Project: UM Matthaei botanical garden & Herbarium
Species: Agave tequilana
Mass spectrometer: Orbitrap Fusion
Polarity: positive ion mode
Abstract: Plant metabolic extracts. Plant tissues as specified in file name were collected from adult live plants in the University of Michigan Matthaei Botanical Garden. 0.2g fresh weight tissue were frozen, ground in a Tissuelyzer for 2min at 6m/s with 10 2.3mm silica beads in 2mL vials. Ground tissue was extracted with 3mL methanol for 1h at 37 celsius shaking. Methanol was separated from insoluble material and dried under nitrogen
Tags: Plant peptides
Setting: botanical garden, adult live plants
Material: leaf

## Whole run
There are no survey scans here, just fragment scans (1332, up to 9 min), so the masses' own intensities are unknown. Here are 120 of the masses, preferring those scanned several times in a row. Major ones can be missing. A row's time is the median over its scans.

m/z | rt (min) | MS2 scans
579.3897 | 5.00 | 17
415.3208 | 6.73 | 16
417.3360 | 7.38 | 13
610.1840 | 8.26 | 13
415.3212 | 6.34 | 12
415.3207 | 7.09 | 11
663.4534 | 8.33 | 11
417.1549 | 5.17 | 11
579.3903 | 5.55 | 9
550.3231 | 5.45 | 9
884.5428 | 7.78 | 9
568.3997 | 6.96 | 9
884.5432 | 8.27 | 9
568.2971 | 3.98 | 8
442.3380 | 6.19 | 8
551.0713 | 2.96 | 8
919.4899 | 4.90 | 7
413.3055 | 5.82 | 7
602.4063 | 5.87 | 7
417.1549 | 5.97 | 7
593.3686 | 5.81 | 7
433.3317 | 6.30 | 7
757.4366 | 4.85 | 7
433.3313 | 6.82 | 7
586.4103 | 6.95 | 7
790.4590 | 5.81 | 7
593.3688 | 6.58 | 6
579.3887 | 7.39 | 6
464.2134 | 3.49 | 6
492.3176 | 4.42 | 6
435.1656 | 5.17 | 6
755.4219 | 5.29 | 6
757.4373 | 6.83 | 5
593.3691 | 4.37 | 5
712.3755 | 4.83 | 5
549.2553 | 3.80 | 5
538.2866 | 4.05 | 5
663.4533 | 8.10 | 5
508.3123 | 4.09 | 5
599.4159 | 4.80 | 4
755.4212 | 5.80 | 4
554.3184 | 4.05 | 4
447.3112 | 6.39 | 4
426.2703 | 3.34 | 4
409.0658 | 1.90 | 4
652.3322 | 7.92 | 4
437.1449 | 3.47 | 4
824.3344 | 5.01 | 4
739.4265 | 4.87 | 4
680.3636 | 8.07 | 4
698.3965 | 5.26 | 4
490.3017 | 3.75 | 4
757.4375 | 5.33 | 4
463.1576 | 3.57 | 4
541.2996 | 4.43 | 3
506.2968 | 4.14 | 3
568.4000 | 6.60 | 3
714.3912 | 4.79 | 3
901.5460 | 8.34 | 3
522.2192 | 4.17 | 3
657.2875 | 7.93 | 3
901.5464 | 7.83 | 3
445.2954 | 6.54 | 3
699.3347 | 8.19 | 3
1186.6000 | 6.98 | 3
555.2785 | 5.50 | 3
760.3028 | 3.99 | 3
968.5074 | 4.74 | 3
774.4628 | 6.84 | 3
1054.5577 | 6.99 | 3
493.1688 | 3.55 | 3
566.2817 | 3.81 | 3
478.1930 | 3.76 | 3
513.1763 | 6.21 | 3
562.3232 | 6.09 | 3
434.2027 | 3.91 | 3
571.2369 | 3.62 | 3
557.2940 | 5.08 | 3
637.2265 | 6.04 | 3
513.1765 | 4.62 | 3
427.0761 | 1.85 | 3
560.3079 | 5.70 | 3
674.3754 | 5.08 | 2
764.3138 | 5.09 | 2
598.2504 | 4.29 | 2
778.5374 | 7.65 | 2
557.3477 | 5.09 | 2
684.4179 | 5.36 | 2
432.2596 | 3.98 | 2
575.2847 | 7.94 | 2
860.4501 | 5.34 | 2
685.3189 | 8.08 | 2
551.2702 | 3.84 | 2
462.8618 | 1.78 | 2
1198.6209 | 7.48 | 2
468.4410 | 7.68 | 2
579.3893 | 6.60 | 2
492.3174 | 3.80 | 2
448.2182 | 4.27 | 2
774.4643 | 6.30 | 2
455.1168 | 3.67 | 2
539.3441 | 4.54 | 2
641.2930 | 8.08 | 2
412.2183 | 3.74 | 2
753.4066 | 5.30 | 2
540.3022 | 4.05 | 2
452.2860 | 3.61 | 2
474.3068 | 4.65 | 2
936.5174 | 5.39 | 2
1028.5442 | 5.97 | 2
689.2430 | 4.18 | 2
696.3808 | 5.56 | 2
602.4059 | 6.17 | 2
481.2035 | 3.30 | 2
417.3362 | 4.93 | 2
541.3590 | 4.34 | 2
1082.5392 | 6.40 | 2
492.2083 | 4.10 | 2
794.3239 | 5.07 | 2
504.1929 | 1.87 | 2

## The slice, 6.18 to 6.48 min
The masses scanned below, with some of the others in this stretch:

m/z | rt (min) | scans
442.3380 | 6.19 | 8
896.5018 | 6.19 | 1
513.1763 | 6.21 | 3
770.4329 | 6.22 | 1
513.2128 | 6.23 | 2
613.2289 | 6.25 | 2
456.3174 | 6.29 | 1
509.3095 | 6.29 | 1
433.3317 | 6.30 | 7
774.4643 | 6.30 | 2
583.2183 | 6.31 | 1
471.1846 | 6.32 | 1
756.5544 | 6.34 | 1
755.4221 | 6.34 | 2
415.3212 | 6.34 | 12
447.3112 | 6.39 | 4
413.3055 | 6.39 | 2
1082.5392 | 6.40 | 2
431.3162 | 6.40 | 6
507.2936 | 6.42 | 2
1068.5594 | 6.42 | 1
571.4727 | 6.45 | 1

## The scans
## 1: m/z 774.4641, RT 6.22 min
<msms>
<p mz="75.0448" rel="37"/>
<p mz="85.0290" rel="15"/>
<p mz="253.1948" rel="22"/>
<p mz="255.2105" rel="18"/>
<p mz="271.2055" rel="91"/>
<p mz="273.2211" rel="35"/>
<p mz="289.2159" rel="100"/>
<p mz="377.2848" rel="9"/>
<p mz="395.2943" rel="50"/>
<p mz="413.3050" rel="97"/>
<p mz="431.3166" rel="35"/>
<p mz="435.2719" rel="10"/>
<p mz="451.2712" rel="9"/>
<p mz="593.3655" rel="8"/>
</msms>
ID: Ion C39H68NO14+, likely [M+NH4]+ of C39H64O14; structure open. Confidence 0.82. Class: Steroids and steroid derivatives.
Ranked candidates for C39H64O14 [M+NH4]+: Tropeoside A1, CC(CCC1(O)OC2CC3C4CC=C5CC(O)CC(OC6OC(CO)C(O)C(O)C6O)C5(C)C4CCC3(C)C2C1C)COC1OC(C)C(O)C(O)C1O (0.19); none of these (0.81)
Assigned peaks: 75.0448: C3H7O2+; 85.0290: C4H5O2+; 253.1948: C19H25+; 255.2105: C19H27+; 271.2055: C19H27O+; 273.2211: C19H29O+; 289.2159: C19H29O2+; 377.2848: C27H37O+; 395.2943: C27H39O2+; 413.3050: C27H41O3+; 431.3166: C27H43O4+

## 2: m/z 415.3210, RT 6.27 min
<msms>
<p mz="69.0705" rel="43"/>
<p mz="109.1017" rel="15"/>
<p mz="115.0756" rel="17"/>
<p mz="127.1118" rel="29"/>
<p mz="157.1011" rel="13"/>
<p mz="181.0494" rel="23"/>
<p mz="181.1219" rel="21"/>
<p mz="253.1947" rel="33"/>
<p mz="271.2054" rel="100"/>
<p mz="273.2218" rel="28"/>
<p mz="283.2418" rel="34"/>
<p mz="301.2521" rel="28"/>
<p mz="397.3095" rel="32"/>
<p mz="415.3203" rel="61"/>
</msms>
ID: Composition C27H43O3+; not identified further. Confidence 1.00.
Assigned peaks: 69.0705: C5H9+; 109.1017: C8H13+; 115.0756: C6H11O2+; 127.1118: C8H15O+; 157.1011: C12H13+; 181.1219: C11H17O2+; 253.1947: C19H25+; 271.2054: C19H27O+; 273.2218: C19H29O+; 283.2418: C21H31+; 301.2521: C21H33O+; 397.3095: C27H41O2+ loss of H2O; 415.3203: C27H43O3+ (precursor)

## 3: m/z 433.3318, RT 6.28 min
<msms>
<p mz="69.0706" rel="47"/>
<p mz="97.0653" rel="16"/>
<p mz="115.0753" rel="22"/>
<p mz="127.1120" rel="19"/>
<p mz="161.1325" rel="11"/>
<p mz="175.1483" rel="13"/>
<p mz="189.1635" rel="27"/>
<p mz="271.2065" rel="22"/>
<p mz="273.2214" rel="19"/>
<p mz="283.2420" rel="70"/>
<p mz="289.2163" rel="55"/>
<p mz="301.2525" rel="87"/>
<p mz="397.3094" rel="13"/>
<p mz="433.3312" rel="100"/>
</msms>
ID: Composition C27H45O4+; not identified further. Confidence 1.00.
Assigned peaks: 69.0706: C5H9+; 97.0653: C6H9O+; 115.0753: C6H11O2+; 127.1120: C8H15O+; 161.1325: C12H17+; 175.1483: C13H19+; 189.1635: C14H21+; 271.2065: C19H27O+; 273.2214: C19H29O+; 283.2420: C21H31+; 289.2163: C19H29O2+; 301.2525: C21H33O+; 397.3094: C27H41O2+ loss of 2 H2O; 433.3312: C27H45O4+ (precursor)

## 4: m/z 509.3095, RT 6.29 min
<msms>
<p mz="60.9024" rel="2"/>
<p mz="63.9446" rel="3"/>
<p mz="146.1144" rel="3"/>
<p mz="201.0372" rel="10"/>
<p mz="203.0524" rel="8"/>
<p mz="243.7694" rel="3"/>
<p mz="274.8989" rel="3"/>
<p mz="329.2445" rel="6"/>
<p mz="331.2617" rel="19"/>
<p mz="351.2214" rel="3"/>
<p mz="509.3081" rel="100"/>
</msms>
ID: Composition C26H46NaO8+; not identified further. Possibly formed in the source. Confidence 1.00.
Assigned peaks: 201.0372: C6H10NaO6+; 203.0524: C6H12NaO6+; 329.2445: C20H34NaO2+; 331.2617: C20H36NaO2+; 509.3081: C26H46NaO8+ (precursor)

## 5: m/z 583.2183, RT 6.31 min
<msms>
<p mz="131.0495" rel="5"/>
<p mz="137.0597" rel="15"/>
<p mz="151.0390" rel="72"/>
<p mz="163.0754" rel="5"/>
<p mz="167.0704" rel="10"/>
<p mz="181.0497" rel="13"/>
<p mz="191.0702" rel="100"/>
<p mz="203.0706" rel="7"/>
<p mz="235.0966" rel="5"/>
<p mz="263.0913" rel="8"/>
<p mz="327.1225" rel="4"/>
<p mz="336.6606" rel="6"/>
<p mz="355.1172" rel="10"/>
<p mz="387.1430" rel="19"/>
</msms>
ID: Ion C31H35O11+, likely [M+H]+ of C31H34O11; structure open. Confidence 0.82. Class: Furanoid lignans.
Assigned peaks: 131.0495: C9H7O+; 137.0597: C8H9O2+; 151.0390: C8H7O3+; 163.0754: C10H11O2+; 167.0704: C9H11O3+; 181.0497: C9H9O4+; 191.0702: C11H11O3+; 203.0706: C12H11O3+; 235.0966: C13H15O4+; 263.0913: C14H15O5+; 327.1225: C19H19O5+; 355.1172: C20H19O6+; 387.1430: C21H23O7+

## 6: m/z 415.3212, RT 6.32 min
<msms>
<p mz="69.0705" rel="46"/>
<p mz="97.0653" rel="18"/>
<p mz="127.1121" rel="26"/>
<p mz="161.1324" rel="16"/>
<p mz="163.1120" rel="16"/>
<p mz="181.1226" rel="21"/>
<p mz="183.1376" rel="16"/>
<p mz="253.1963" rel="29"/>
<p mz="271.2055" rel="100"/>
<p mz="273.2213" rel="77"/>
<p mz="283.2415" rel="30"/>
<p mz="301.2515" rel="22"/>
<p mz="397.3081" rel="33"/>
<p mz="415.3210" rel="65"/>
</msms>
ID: Ion C27H43O3+, likely [M+H]+ of C27H42O3; structure open. Confidence 0.71.
Ranked candidates for C27H42O3 [M+H]+: Smilagenone, CC1CCC2(OC1)OC1CC3C4CCC5CC(=O)CCC5(C)C4CCC3(C)C1C2C (0.25); CC1COC23OC4CC5C6CCC7CC(O)CCC7(C)C6CCC5(C)C4C2(C)C3C1 (0.06); CC1CCC2(OC1)OC1C(=O)C3C4CCC5CCCCC5(C)C4CCC3(C)C1C2C (0.05); none of these (0.64)
Assigned peaks: 69.0705: C5H9+; 97.0653: C6H9O+; 127.1121: C8H15O+; 161.1324: C12H17+; 163.1120: C11H15O+; 181.1226: C11H17O2+; 183.1376: C11H19O2+; 271.2055: C19H27O+; 273.2213: C19H29O+; 283.2415: C21H31+; 415.3210: C27H43O3+ (precursor)

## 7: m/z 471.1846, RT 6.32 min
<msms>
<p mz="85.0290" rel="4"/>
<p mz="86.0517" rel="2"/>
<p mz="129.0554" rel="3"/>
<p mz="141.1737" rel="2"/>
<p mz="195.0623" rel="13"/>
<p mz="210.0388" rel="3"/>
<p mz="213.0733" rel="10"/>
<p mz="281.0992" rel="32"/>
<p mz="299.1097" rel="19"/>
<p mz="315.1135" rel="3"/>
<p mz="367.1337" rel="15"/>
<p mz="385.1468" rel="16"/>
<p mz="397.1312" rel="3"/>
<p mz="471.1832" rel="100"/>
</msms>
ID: Likely CC(O)CC(=O)OC(C)CC(=O)OC(C)CC(=O)OC(C)CC(=O)OC(C)CC(=O)O (C20H32O11, [M+Na]+). Confidence 0.77. Class: Carboxylic acids and derivatives.
Ranked candidates for C20H32O11 [M+Na]+: CC(O)CC(=O)OC(C)CC(=O)OC(C)CC(=O)OC(C)CC(=O)OC(C)CC(=O)O (0.77); none of these (0.23)
Assigned peaks: 85.0290: C4H5O2+; 129.0554: C6H9O3+; 195.0623: C8H12NaO4+; 213.0733: C8H14NaO5+; 281.0992: C12H18NaO6+; 299.1097: C12H20NaO7+; 385.1468: C16H26NaO9+ loss of C4H6O2; 471.1832: C20H32NaO11+ (precursor)

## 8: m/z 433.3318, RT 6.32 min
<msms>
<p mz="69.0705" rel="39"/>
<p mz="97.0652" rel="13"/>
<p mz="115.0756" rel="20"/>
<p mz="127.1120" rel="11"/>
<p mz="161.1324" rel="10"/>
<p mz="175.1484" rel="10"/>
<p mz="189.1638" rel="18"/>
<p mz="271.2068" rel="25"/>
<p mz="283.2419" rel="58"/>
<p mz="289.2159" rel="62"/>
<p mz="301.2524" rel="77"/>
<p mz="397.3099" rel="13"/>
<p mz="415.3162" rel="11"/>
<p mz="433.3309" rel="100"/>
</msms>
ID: Ion C27H45O4+, likely [M+H]+ of C27H44O4; structure open. Confidence 0.87.
Ranked candidates for C27H44O4 [M+H]+: Gitogenin, CC1CCC2(OC1)OC1CC3C4CCC5CC(O)C(O)CC5(C)C4CCC3(C)C1C2C (0.15); CC1CCC2(OC1)OC1CC3C4CCC5C(O)C(O)CCC5(C)C4CCC3(C)C1C2C (0.05); 5beta-spirostan-1beta,3alpha-diol, CC1CCC2(OC1)OC1CC3C4CCC5CC(O)CC(O)C5(C)C4CCC3(C)C1C2C (0.04); Digalogenin, CC1CCC2(OC1)OC1C(O)C3C4CCC5CC(O)CCC5(C)C4CCC3(C)C1C2C (0.04); Rockogenin, CC1CCC2(OC1)OC1CC3C4CCC5CC(O)CCC5(C)C4CC(O)C3(C)C1C2C (0.04); none of these (0.68)
Assigned peaks: 69.0705: C5H9+; 97.0652: C6H9O+; 115.0756: C6H11O2+; 127.1120: C8H15O+; 161.1324: C12H17+; 175.1484: C13H19+; 189.1638: C14H21+; 283.2419: C21H31+; 289.2159: C19H29O2+; 301.2524: C21H33O+; 397.3099: C27H41O2+ loss of 2 H2O; 433.3309: C27H45O4+ (precursor)

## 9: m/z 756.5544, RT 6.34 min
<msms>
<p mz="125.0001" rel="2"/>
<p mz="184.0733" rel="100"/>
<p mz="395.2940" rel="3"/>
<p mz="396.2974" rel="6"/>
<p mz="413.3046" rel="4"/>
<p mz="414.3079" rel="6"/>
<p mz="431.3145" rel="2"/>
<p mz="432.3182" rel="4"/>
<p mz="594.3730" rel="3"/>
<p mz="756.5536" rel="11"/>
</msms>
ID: PC 34:3, C42H78NO8P, [M+H]+; phosphatidylcholine by its class-specific fragments. Only the total of carbons and double bonds is known.
Assigned peaks: 184.0733: C5H15NO4P+; 756.5536: C42H79NO8P+ (precursor)

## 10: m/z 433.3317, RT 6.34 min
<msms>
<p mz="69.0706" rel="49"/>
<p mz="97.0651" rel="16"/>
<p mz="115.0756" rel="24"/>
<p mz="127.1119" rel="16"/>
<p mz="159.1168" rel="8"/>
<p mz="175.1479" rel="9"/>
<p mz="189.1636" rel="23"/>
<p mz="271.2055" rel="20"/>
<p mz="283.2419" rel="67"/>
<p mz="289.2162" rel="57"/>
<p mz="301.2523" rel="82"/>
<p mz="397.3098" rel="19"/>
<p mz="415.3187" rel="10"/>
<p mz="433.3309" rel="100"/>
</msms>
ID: Composition C27H45O4+; not identified further. Confidence 1.00.
Assigned peaks: 69.0706: C5H9+; 97.0651: C6H9O+; 115.0756: C6H11O2+; 127.1119: C8H15O+; 159.1168: C12H15+; 175.1479: C13H19+; 189.1636: C14H21+; 271.2055: C19H27O+; 283.2419: C21H31+; 289.2162: C19H29O2+; 301.2523: C21H33O+; 397.3098: C27H41O2+ loss of 2 H2O; 433.3309: C27H45O4+ (precursor)

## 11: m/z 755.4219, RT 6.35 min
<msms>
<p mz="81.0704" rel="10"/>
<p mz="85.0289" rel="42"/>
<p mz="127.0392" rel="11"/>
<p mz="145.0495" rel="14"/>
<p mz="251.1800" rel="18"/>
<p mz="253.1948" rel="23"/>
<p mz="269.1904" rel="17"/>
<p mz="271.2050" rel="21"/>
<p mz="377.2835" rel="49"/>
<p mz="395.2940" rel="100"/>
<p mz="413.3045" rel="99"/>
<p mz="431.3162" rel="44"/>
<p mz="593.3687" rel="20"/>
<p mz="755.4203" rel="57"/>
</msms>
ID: Composition C39H63O14+; not identified further. Confidence 1.00.
Assigned peaks: 81.0704: C6H9+; 85.0289: C4H5O2+; 127.0392: C6H7O3+; 145.0495: C6H9O4+; 251.1800: C19H23+; 253.1948: C19H25+; 269.1904: C19H25O+; 271.2050: C19H27O+; 377.2835: C27H37O+; 395.2940: C27H39O2+; 413.3045: C27H41O3+; 431.3162: C27H43O4+; 593.3687: C33H53O9+; 755.4203: C39H63O14+ (precursor)

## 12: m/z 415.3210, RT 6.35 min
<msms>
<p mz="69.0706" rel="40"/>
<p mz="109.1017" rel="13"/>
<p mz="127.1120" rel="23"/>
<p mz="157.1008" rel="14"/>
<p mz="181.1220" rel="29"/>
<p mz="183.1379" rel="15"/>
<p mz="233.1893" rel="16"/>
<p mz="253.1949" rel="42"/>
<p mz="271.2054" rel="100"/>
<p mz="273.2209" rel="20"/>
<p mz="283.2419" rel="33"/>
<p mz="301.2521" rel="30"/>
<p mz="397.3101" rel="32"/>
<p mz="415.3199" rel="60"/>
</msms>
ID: Elutes with scan 8, and together they fit one molecule, C27H44O4, as [M+H]+ there and [M+H-H2O]+ here. So this ion is probably C27H43O3+.
Ranked candidates for C27H42O3 [M+H]+: Smilagenone, CC1CCC2(OC1)OC1CC3C4CCC5CC(=O)CCC5(C)C4CCC3(C)C1C2C (0.22); CC1CCC2(OC1)OC1C(=O)C3C4CCC5CCCCC5(C)C4CCC3(C)C1C2C (0.04); none of these (0.74)
Assigned peaks: 69.0706: C5H9+; 109.1017: C8H13+; 127.1120: C8H15O+; 157.1008: C12H13+; 181.1220: C11H17O2+; 183.1379: C11H19O2+; 233.1893: C16H25O+; 253.1949: C19H25+; 271.2054: C19H27O+; 273.2209: C19H29O+; 283.2419: C21H31+; 301.2521: C21H33O+; 397.3101: C27H41O2+ loss of H2O; 415.3199: C27H43O3+ (precursor)

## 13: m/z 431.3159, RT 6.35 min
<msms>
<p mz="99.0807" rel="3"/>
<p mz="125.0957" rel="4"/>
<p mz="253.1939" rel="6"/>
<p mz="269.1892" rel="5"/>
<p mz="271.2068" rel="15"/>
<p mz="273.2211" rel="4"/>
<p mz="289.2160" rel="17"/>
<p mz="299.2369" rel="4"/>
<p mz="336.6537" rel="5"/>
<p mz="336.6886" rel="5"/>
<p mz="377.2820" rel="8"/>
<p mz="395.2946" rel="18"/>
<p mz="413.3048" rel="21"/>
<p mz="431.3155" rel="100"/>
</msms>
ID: Composition C27H43O4+; not identified further. Confidence 0.99. Class: Steroids and steroid derivatives. Possibly formed in the source.
Assigned peaks: 99.0807: C6H11O+; 125.0957: C8H13O+; 269.1892: C19H25O+; 273.2211: C19H29O+; 289.2160: C19H29O2+; 299.2369: C21H31O+; 395.2946: C27H39O2+ loss of 2 H2O; 413.3048: C27H41O3+ loss of H2O; 431.3155: C27H43O4+ (precursor)

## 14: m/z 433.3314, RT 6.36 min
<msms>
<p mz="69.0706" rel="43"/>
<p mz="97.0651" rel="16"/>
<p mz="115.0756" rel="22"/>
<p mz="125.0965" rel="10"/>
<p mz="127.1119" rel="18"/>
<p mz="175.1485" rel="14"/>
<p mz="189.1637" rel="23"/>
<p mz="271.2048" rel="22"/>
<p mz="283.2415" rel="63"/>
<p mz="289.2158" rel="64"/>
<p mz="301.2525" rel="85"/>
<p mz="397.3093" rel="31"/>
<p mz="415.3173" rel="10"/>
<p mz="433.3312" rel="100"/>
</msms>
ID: Composition C27H45O4+; not identified further. Confidence 1.00.
Assigned peaks: 69.0706: C5H9+; 97.0651: C6H9O+; 115.0756: C6H11O2+; 125.0965: C8H13O+; 127.1119: C8H15O+; 175.1485: C13H19+; 189.1637: C14H21+; 271.2048: C19H27O+; 283.2415: C21H31+; 289.2158: C19H29O2+; 301.2525: C21H33O+; 397.3093: C27H41O2+ loss of 2 H2O; 433.3312: C27H45O4+ (precursor)

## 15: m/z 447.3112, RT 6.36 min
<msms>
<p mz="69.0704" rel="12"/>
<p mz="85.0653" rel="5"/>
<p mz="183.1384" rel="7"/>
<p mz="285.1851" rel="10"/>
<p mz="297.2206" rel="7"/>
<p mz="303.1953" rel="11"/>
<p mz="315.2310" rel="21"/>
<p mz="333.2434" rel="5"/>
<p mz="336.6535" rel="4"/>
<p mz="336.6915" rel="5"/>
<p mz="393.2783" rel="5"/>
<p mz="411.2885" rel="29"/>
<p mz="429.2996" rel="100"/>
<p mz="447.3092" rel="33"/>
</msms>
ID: Composition C27H43O5+; not identified further. Confidence 1.00.
Assigned peaks: 69.0704: C5H9+; 85.0653: C5H9O+; 183.1384: C11H19O2+; 285.1851: C19H25O2+; 297.2206: C21H29O+; 303.1953: C19H27O3+; 315.2310: C21H31O2+; 333.2434: C21H33O3+; 393.2783: C27H37O2+ loss of 3 H2O; 411.2885: C27H39O3+ loss of 2 H2O; 429.2996: C27H41O4+ loss of H2O; 447.3092: C27H43O5+ (precursor)

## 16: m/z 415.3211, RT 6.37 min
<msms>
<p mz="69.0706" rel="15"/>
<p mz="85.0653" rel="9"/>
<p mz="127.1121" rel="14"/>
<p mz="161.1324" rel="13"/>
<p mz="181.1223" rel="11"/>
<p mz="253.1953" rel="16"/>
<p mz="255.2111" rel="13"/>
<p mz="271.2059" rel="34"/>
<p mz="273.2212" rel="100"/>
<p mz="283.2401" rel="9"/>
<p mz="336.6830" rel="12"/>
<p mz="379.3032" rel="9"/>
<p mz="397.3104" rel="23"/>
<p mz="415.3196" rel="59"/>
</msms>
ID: Appears at about the same time as scan 8, and the two masses fit one molecule, C27H44O4, as [M+H]+ there and [M+H-H2O]+ here. That would make the ion C27H43O3+.
Assigned peaks: 69.0706: C5H9+; 85.0653: C5H9O+; 127.1121: C8H15O+; 161.1324: C12H17+; 181.1223: C11H17O2+; 253.1953: C19H25+; 255.2111: C19H27+; 271.2059: C19H27O+; 273.2212: C19H29O+; 397.3104: C27H41O2+ loss of H2O; 415.3196: C27H43O3+ (precursor)

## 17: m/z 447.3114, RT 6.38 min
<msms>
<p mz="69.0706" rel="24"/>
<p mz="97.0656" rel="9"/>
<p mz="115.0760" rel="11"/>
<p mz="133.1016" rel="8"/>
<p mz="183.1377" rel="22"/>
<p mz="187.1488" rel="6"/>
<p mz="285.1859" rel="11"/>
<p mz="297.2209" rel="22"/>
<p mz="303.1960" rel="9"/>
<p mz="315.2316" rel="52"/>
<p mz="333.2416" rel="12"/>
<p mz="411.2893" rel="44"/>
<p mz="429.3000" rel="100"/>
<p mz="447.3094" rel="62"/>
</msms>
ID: Ion C27H43O5+, likely [M+H]+ of C27H42O5; structure open. Confidence 0.75.
Ranked candidates for C27H42O5 [M+H]+: CC1CCC2(OC1)OC1CC3C4CCC5CC(O)C(O)CC5(C)C4CC(=O)C3(C)C1C2C (0.04); CC1CCC2(OC1)OC1CC3C4CCC5CC(O)CCC5(C)C4C(=O)C(O)C3(C)C1C2C (0.03); CC1CCC2(OC1)OC1(O)CC3C4CCC5CC(O)CCC5(C)C4CC(=O)C3(C)C1C2C (0.03); CC1CCC2(OC1)OC1CC3C4CCC5CC(O)CCC5(C)C4CC(=O)C3(C)C1(O)C2C (0.03); none of these (0.87)
Assigned peaks: 69.0706: C5H9+; 97.0656: C6H9O+; 115.0760: C6H11O2+; 133.1016: C10H13+; 183.1377: C11H19O2+; 187.1488: C14H19+; 285.1859: C19H25O2+; 297.2209: C21H29O+; 303.1960: C19H27O3+; 315.2316: C21H31O2+; 333.2416: C21H33O3+; 411.2893: C27H39O3+ loss of 2 H2O; 429.3000: C27H41O4+ loss of H2O; 447.3094: C27H43O5+ (precursor)

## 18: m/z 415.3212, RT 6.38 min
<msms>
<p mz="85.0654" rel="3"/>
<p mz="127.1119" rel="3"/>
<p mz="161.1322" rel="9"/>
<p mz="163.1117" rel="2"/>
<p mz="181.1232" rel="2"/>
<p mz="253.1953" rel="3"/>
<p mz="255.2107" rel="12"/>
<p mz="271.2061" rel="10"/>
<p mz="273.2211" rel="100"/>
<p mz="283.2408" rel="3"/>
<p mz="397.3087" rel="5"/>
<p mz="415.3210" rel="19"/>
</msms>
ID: Elutes with scan 8, and the two masses fit one molecule, C27H44O4, as [M+H]+ there and [M+H-H2O]+ here. The ion is then C27H43O3+.
Assigned peaks: 161.1322: C12H17+; 255.2107: C19H27+; 271.2061: C19H27O+; 273.2211: C19H29O+; 415.3210: C27H43O3+ (precursor)

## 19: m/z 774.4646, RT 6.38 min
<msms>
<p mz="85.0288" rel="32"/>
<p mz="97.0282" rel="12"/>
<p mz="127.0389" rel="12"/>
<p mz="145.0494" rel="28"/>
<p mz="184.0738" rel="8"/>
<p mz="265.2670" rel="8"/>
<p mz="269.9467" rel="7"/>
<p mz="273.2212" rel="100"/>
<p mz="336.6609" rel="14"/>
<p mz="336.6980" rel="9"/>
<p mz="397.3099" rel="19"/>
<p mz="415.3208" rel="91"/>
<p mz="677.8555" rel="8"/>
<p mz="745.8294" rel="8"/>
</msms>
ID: Ion C39H68NO14+, likely [M+NH4]+ of C39H64O14; structure open. Confidence 0.72.
Ranked candidates for C39H64O14 [M+NH4]+: CC1CCC2(OC1)OC1C(O)C3C4CCC5CC(OC6OC(CO)C(O)C(O)C6OC6OC(CO)C(O)C(O)C6O)CCC5(C)C4CCC3(C)C1C2C (0.37); CC1CCC2(OC1)OC1CC3C4CCC5CC(OC6OC(CO)C(O)C(O)C6OC6OC(CO)C(O)C(O)C6O)CCC5(C)C4CCC3(C)C1(O)C2C (0.04); none of these (0.59)
Assigned peaks: 85.0288: C4H5O2+; 97.0282: C5H5O2+; 127.0389: C6H7O3+; 145.0494: C6H9O4+; 273.2212: C19H29O+; 397.3099: C27H41O2+; 415.3208: C27H43O3+

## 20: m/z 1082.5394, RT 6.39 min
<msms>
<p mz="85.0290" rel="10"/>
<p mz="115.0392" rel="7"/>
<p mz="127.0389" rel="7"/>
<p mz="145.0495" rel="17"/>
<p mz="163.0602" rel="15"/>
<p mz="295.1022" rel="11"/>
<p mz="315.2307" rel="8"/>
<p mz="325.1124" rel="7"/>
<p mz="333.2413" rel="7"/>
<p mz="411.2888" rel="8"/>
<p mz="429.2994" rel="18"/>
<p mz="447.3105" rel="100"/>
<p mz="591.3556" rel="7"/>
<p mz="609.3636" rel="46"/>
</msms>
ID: Tentatively CC1CCC2(OC1)OC1CC3C4CC(O)C5CC(OC6OC(CO)C(OC7OC(CO)C(O)C(OC8OCC(O)C(O)C8O)C7OC7OC(CO)C(O)C(O)C7O)C(O)C6O)CCC5(C)C4CC(=O)C3(C)C1C2C or a related isomer (C50H80O24, [M+NH4]+). Confidence 0.52.
Ranked candidates for C50H80O24 [M+NH4]+: CC1CCC2(OC1)OC1CC3C4CC(O)C5CC(OC6OC(CO)C(OC7OC(CO)C(O)C(OC8OCC(O)C(O)C8O)C7OC7OC(CO)C(O)C(O)C7O)C(O)C6O)CCC5(C)C4CC(=O)C3(C)C1C2C (0.11); CC1CCC2(OC1)OC1CC3C4CCC5CC(OC6OC(CO)C(OC7OC(CO)C(O)C(OC8OCC(O)C(O)C8O)C7OC7OC(CO)C(O)C(O)C7O)C(O)C6O)C(O)CC5(C)C4CC(=O)C3(C)C1C2C (0.08); none of these (0.81)
Assigned peaks: 85.0290: C4H5O2+; 115.0392: C5H7O3+; 127.0389: C6H7O3+; 145.0495: C6H9O4+; 163.0602: C6H11O5+; 295.1022: C11H19O9+; 325.1124: C12H21O10+; 411.2888: C27H39O3+; 429.2994: C27H41O4+; 447.3105: C27H43O5+; 609.3636: C33H53O10+

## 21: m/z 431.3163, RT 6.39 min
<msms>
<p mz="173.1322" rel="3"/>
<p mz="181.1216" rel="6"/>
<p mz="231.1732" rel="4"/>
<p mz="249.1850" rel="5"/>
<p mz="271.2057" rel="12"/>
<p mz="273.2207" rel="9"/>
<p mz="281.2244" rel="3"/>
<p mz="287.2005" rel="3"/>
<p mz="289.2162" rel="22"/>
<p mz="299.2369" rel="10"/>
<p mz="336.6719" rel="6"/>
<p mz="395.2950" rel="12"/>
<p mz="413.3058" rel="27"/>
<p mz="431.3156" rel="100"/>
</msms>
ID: Composition C27H43O4+; not identified further. Possibly formed in the source. Confidence 1.00.
Assigned peaks: 173.1322: C13H17+; 181.1216: C11H17O2+; 249.1850: C16H25O2+; 271.2057: C19H27O+; 273.2207: C19H29O+; 287.2005: C19H27O2+; 289.2162: C19H29O2+; 299.2369: C21H31O+; 395.2950: C27H39O2+ loss of 2 H2O; 413.3058: C27H41O3+ loss of H2O; 431.3156: C27H43O4+ (precursor)

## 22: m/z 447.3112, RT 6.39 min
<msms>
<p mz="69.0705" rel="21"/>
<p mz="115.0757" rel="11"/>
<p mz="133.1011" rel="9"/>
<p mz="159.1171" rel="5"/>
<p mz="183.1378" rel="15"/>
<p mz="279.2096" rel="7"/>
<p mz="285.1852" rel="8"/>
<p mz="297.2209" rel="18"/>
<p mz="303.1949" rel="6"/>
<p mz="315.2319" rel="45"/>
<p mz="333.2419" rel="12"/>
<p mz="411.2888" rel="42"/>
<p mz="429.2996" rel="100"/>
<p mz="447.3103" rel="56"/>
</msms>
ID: Composition C27H43O5+; not identified further. Confidence 1.00.
Assigned peaks: 69.0705: C5H9+; 115.0757: C6H11O2+; 133.1011: C10H13+; 159.1171: C12H15+; 183.1378: C11H19O2+; 285.1852: C19H25O2+; 297.2209: C21H29O+; 303.1949: C19H27O3+; 315.2319: C21H31O2+; 333.2419: C21H33O3+; 411.2888: C27H39O3+ loss of 2 H2O; 429.2996: C27H41O4+ loss of H2O; 447.3103: C27H43O5+ (precursor)

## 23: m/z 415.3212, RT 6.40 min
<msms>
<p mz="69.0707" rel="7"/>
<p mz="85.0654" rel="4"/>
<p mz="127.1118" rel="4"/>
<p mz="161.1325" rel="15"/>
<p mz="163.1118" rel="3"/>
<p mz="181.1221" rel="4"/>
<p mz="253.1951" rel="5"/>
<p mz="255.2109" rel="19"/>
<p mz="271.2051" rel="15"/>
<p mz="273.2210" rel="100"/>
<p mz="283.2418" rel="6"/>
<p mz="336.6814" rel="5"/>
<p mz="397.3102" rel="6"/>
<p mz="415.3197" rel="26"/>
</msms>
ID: Elutes with scan 8, and together they fit one molecule, C27H44O4, as [M+H]+ there and [M+H-H2O]+ here. So this ion is probably C27H43O3+.
Assigned peaks: 69.0707: C5H9+; 85.0654: C5H9O+; 161.1325: C12H17+; 253.1951: C19H25+; 255.2109: C19H27+; 271.2051: C19H27O+; 273.2210: C19H29O+; 283.2418: C21H31+; 397.3102: C27H41O2+ loss of H2O; 415.3197: C27H43O3+ (precursor)

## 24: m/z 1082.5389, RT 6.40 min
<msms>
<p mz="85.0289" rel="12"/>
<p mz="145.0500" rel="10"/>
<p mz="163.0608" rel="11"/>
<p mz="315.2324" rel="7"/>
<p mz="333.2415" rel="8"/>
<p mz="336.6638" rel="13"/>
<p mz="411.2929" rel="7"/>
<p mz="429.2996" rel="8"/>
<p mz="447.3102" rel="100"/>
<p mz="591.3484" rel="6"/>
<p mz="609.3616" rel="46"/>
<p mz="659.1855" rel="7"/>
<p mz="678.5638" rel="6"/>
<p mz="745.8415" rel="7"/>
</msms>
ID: Tentatively CC1CCC2(OC1)OC1CC3C4CC(O)C5CC(OC6OC(CO)C(OC7OC(CO)C(O)C(OC8OCC(O)C(O)C8O)C7OC7OC(CO)C(O)C(O)C7O)C(O)C6O)CCC5(C)C4CC(=O)C3(C)C1C2C or a related isomer (C50H80O24, [M+NH4]+). Confidence 0.52.
Ranked candidates for C50H80O24 [M+NH4]+: CC1CCC2(OC1)OC1CC3C4CC(O)C5CC(OC6OC(CO)C(OC7OC(CO)C(O)C(OC8OCC(O)C(O)C8O)C7OC7OC(CO)C(O)C(O)C7O)C(O)C6O)CCC5(C)C4CC(=O)C3(C)C1C2C (0.10); CC1CCC2(OC1)OC1CC3C4CCC5CC(OC6OC(CO)C(OC7OC(CO)C(O)C(OC8OCC(O)C(O)C8O)C7OC7OC(CO)C(O)C(O)C7O)C(O)C6O)C(O)CC5(C)C4CC(=O)C3(C)C1C2C (0.08); none of these (0.82)
Assigned peaks: 85.0289: C4H5O2+; 145.0500: C6H9O4+; 163.0608: C6H11O5+; 315.2324: C21H31O2+; 333.2415: C21H33O3+; 429.2996: C27H41O4+; 447.3102: C27H43O5+; 609.3616: C33H53O10+

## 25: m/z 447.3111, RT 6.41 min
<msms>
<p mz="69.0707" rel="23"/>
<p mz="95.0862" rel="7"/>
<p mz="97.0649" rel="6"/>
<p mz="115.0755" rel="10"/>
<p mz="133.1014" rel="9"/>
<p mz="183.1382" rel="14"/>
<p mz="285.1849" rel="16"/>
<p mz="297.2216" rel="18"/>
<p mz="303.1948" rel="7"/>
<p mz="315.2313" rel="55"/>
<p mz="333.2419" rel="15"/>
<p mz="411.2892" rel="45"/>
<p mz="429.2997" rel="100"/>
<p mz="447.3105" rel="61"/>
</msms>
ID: Composition C27H43O5+; not identified further. Confidence 1.00.
Assigned peaks: 69.0707: C5H9+; 95.0862: C7H11+; 97.0649: C6H9O+; 115.0755: C6H11O2+; 133.1014: C10H13+; 183.1382: C11H19O2+; 285.1849: C19H25O2+; 297.2216: C21H29O+; 303.1948: C19H27O3+; 315.2313: C21H31O2+; 333.2419: C21H33O3+; 411.2892: C27H39O3+ loss of 2 H2O; 429.2997: C27H41O4+ loss of H2O; 447.3105: C27H43O5+ (precursor)

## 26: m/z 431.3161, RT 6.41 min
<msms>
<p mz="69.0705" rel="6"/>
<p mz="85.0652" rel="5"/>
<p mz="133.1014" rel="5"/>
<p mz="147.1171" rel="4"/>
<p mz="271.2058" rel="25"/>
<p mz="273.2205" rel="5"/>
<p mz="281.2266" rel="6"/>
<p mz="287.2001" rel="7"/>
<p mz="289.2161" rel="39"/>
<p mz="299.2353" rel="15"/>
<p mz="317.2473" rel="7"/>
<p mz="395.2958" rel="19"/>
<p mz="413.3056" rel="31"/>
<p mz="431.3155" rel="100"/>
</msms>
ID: Composition C27H43O4+; not identified further. Possibly formed in the source. Confidence 0.99.
Assigned peaks: 69.0705: C5H9+; 85.0652: C5H9O+; 133.1014: C10H13+; 147.1171: C11H15+; 271.2058: C19H27O+; 273.2205: C19H29O+; 281.2266: C21H29+; 287.2001: C19H27O2+; 289.2161: C19H29O2+; 317.2473: C21H33O2+; 413.3056: C27H41O3+ loss of H2O; 431.3155: C27H43O4+ (precursor)

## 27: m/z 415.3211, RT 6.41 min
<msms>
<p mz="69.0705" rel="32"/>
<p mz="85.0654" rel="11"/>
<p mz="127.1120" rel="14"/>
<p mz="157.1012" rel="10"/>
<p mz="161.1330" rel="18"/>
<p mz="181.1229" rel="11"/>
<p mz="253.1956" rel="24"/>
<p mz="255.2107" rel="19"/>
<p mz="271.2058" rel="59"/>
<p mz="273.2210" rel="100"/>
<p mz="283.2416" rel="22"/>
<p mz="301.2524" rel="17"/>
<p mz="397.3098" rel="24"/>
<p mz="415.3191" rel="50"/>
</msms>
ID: Appears at about the same time as scan 8, and together they fit one molecule, C27H44O4, as [M+H]+ there and [M+H-H2O]+ here. That would make the ion C27H43O3+.
Ranked candidates for C27H42O3 [M+H]+: Smilagenone, CC1CCC2(OC1)OC1CC3C4CCC5CC(=O)CCC5(C)C4CCC3(C)C1C2C (0.25); CC1COC23OC4CC5C6CCC7CC(O)CCC7(C)C6CCC5(C)C4C2(C)C3C1 (0.06); CC1CCC2(OC1)OC1C(=O)C3C4CCC5CCCCC5(C)C4CCC3(C)C1C2C (0.05); none of these (0.64)
Assigned peaks: 69.0705: C5H9+; 85.0654: C5H9O+; 127.1120: C8H15O+; 157.1012: C12H13+; 161.1330: C12H17+; 181.1229: C11H17O2+; 253.1956: C19H25+; 255.2107: C19H27+; 271.2058: C19H27O+; 273.2210: C19H29O+; 283.2416: C21H31+; 301.2524: C21H33O+; 397.3098: C27H41O2+ loss of H2O; 415.3191: C27H43O3+ (precursor)

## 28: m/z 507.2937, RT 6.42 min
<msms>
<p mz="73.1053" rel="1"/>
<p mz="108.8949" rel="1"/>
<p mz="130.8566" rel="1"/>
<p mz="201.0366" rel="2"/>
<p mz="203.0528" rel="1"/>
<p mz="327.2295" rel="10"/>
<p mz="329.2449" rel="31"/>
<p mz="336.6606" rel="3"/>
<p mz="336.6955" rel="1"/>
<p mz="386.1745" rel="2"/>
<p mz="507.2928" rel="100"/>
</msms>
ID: Ion C26H44NaO8+, likely [M+Na]+ of C26H44O8; structure open. Confidence 0.98.
Assigned peaks: 201.0366: C6H10NaO6+; 203.0528: C6H12NaO6+; 327.2295: C20H32NaO2+; 329.2449: C20H34NaO2+; 507.2928: C26H44NaO8+ (precursor)

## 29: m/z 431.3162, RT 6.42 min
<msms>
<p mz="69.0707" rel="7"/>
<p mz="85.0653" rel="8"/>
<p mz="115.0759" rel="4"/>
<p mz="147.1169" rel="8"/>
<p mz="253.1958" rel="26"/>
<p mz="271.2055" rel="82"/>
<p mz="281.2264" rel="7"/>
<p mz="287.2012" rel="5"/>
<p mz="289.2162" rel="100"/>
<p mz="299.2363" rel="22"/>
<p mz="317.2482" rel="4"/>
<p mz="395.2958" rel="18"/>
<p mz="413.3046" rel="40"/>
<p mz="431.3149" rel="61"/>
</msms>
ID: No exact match. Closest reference: Chlorogenin, CC1CCC2(OC1)OC1CC3C4CC(O)C5CC(O)CCC5(C)C4CCC3(C)C1C2C ([M+H]+ 433.3312), shifted by -2.0157 (-H2). So [M+H]+ of C27H42O4. The scaffold is a hypothesis.
Assigned peaks: 253.1958: C19H25+; 271.2055: C19H27O+; 281.2264: C21H29+; 287.2012: C19H27O2+; 289.2162: C19H29O2+; 299.2363: C21H31O+; 413.3046: C27H41O3+ loss of H2O; 431.3149: C27H43O4+ (precursor)

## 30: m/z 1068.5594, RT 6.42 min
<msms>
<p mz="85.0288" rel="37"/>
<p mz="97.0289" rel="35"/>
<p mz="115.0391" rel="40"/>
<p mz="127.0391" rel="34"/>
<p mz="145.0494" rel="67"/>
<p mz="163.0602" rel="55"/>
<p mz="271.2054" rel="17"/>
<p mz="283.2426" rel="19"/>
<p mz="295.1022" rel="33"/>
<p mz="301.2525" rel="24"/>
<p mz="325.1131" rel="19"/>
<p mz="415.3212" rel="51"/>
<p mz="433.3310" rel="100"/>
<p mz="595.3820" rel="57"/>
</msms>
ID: Tentatively CC1CCC2(OC1)OC1CC3C4CCC5CC(OC6OC(CO)C(OC7OC(CO)C(OC8OCC(O)C(O)C8O)C(O)C7OC7OC(CO)C(O)C(O)C7O)C(O)C6O)C(O)CC5(C)C4CCC3(C)C1C2C or a related isomer (C50H82O23, [M+NH4]+). Confidence 0.52. Class: Steroids and steroid derivatives.
Assigned peaks: 85.0288: C4H5O2+; 97.0289: C5H5O2+; 115.0391: C5H7O3+; 127.0391: C6H7O3+; 145.0494: C6H9O4+; 163.0602: C6H11O5+; 271.2054: C19H27O+; 283.2426: C21H31+; 295.1022: C11H19O9+; 301.2525: C21H33O+; 325.1131: C12H21O10+; 415.3212: C27H43O3+; 433.3310: C27H45O4+

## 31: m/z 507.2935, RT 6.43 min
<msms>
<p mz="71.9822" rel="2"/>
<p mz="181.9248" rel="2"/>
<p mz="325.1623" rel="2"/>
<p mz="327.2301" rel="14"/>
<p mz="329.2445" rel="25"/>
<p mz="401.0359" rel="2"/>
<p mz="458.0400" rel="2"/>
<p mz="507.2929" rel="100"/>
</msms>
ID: Tentative composition C26H44NaO8+. Confidence 0.86.
Assigned peaks: 325.1623: C15H26NaO6+; 327.2301: C20H32NaO2+; 329.2445: C20H34NaO2+; 507.2929: C26H44NaO8+ (precursor)

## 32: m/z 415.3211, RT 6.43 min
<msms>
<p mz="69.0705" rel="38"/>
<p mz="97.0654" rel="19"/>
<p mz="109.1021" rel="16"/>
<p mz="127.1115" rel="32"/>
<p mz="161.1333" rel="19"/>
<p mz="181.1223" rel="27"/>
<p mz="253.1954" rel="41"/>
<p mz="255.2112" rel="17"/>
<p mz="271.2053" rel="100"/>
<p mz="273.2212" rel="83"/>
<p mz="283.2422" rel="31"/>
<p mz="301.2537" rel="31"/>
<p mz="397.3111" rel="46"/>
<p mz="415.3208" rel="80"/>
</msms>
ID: Comes out with scan 8, and together they fit one molecule, C27H44O4, as [M+H]+ there and [M+H-H2O]+ here. The ion is then C27H43O3+.
Ranked candidates for C27H42O3 [M+H]+: Smilagenone, CC1CCC2(OC1)OC1CC3C4CCC5CC(=O)CCC5(C)C4CCC3(C)C1C2C (0.25); CC1COC23OC4CC5C6CCC7CC(O)CCC7(C)C6CCC5(C)C4C2(C)C3C1 (0.06); CC1CCC2(OC1)OC1C(=O)C3C4CCC5CCCCC5(C)C4CCC3(C)C1C2C (0.05); none of these (0.64)
Assigned peaks: 69.0705: C5H9+; 97.0654: C6H9O+; 109.1021: C8H13+; 127.1115: C8H15O+; 161.1333: C12H17+; 181.1223: C11H17O2+; 253.1954: C19H25+; 255.2112: C19H27+; 271.2053: C19H27O+; 273.2212: C19H29O+; 283.2422: C21H31+; 397.3111: C27H41O2+ loss of H2O; 415.3208: C27H43O3+ (precursor)

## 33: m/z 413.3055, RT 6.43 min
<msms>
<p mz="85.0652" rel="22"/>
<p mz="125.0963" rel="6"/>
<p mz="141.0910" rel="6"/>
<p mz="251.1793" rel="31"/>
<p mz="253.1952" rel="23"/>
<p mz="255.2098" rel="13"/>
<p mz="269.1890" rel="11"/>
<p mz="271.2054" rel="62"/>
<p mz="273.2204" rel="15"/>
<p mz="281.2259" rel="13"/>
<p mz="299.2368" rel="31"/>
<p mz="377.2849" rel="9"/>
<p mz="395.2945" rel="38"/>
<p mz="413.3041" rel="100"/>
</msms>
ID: Composition C27H41O3+; not identified further. Possibly formed in the source. Confidence 0.99.
Assigned peaks: 85.0652: C5H9O+; 125.0963: C8H13O+; 141.0910: C8H13O2+; 251.1793: C19H23+; 253.1952: C19H25+; 255.2098: C19H27+; 271.2054: C19H27O+; 273.2204: C19H29O+; 281.2259: C21H29+; 299.2368: C21H31O+; 377.2849: C27H37O+ loss of 2 H2O; 395.2945: C27H39O2+ loss of H2O; 413.3041: C27H41O3+ (precursor)

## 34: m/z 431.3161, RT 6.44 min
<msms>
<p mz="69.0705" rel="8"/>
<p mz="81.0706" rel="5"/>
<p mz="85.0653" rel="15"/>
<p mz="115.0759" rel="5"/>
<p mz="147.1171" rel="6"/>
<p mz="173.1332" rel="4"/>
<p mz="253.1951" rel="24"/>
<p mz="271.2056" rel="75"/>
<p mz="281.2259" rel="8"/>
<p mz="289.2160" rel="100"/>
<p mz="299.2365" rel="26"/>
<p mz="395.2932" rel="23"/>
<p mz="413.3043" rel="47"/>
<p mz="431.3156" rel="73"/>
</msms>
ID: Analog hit: Chlorogenin | CC1CCC2(OC1)OC1CC3C4CC(O)C5CC(O)CCC5(C)C4CCC3(C)C1C2C | [M+H]+ | delta -2.0157 | -H2. Likely C27H42O4, observed as [M+H]+. The link is tentative.
Assigned peaks: 253.1951: C19H25+; 271.2056: C19H27O+; 281.2259: C21H29+; 289.2160: C19H29O2+; 299.2365: C21H31O+; 413.3043: C27H41O3+ loss of H2O; 431.3156: C27H43O4+ (precursor)

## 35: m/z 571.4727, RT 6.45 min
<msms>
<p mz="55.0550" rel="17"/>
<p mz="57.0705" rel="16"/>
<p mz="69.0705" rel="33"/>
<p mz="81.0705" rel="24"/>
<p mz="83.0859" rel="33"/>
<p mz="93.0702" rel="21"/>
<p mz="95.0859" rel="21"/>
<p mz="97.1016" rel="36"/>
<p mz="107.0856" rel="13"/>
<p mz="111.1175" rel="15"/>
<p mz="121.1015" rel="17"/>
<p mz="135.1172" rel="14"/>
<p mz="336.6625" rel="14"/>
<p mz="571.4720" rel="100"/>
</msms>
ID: Tentative composition C37H63O4+.
Assigned peaks: 55.0550: C4H7+; 57.0705: C4H9+; 69.0705: C5H9+; 81.0705: C6H9+; 83.0859: C6H11+; 93.0702: C7H9+; 95.0859: C7H11+; 97.1016: C7H13+; 107.0856: C8H11+; 111.1175: C8H15+; 121.1015: C9H13+; 135.1172: C10H15+; 571.4720: C37H63O4+ (precursor)

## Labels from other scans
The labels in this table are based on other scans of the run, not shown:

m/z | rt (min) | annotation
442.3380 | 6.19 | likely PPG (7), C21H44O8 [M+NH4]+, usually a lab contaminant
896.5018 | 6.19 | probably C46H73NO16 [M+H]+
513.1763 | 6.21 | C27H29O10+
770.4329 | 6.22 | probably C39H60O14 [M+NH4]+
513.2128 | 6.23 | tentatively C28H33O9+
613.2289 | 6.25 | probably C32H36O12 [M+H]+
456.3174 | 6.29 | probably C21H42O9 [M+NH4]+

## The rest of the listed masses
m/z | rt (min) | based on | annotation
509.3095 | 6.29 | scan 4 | C26H46NaO8+
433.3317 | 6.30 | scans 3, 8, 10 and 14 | probably C27H44O4 [M+H]+
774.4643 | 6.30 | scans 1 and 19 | probably C39H64O14 [M+NH4]+
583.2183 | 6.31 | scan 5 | probably C31H34O11 [M+H]+
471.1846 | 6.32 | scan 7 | likely CC(O)CC(=O)OC(C)CC(=O)OC(C)CC(=O)OC(C)CC(=O)OC(C)CC(=O)O, C20H32O11 [M+Na]+
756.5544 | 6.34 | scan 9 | PC 34:3, C42H78NO8P [M+H]+
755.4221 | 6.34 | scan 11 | C39H63O14+
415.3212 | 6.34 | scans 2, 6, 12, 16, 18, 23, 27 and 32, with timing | probably [M+H-H2O]+ of the molecule that gives 433.3317 (C27H44O4)
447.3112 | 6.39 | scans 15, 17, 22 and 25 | probably C27H42O5 [M+H]+
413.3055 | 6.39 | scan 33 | C27H41O3+
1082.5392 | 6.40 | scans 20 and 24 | tentatively CC1CCC2(OC1)OC1CC3C4CC(O)C5CC(OC6OC(CO)C(OC7OC(CO)C(O)C(OC8OCC(O)C(O)C8O)C7OC7OC(CO)C(O)C(O)C7O)C(O)C6O)CCC5(C)C4CC(=O)C3(C)C1C2C or an isomer, C50H80O24 [M+NH4]+
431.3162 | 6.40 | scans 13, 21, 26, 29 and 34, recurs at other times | probably C27H42O4 [M+H]+ (perhaps background, or a peak's tail)
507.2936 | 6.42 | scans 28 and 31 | probably C26H44O8 [M+Na]+
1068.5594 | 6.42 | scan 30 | tentatively CC1CCC2(OC1)OC1CC3C4CCC5CC(OC6OC(CO)C(OC7OC(CO)C(OC8OCC(O)C(O)C8O)C(O)C7OC7OC(CO)C(O)C(O)C7O)C(O)C6O)C(O)CC5(C)C4CCC3(C)C1C2C or an isomer, C50H82O23 [M+NH4]+
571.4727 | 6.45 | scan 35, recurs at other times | tentatively C37H63O4+ (perhaps background, or a peak's tail)

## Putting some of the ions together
- At 6.30 min, 2 masses probably come from one molecule, C27H44O4: 433.3317 [M+H]+ and 415.3212 [M+H-H2O]+.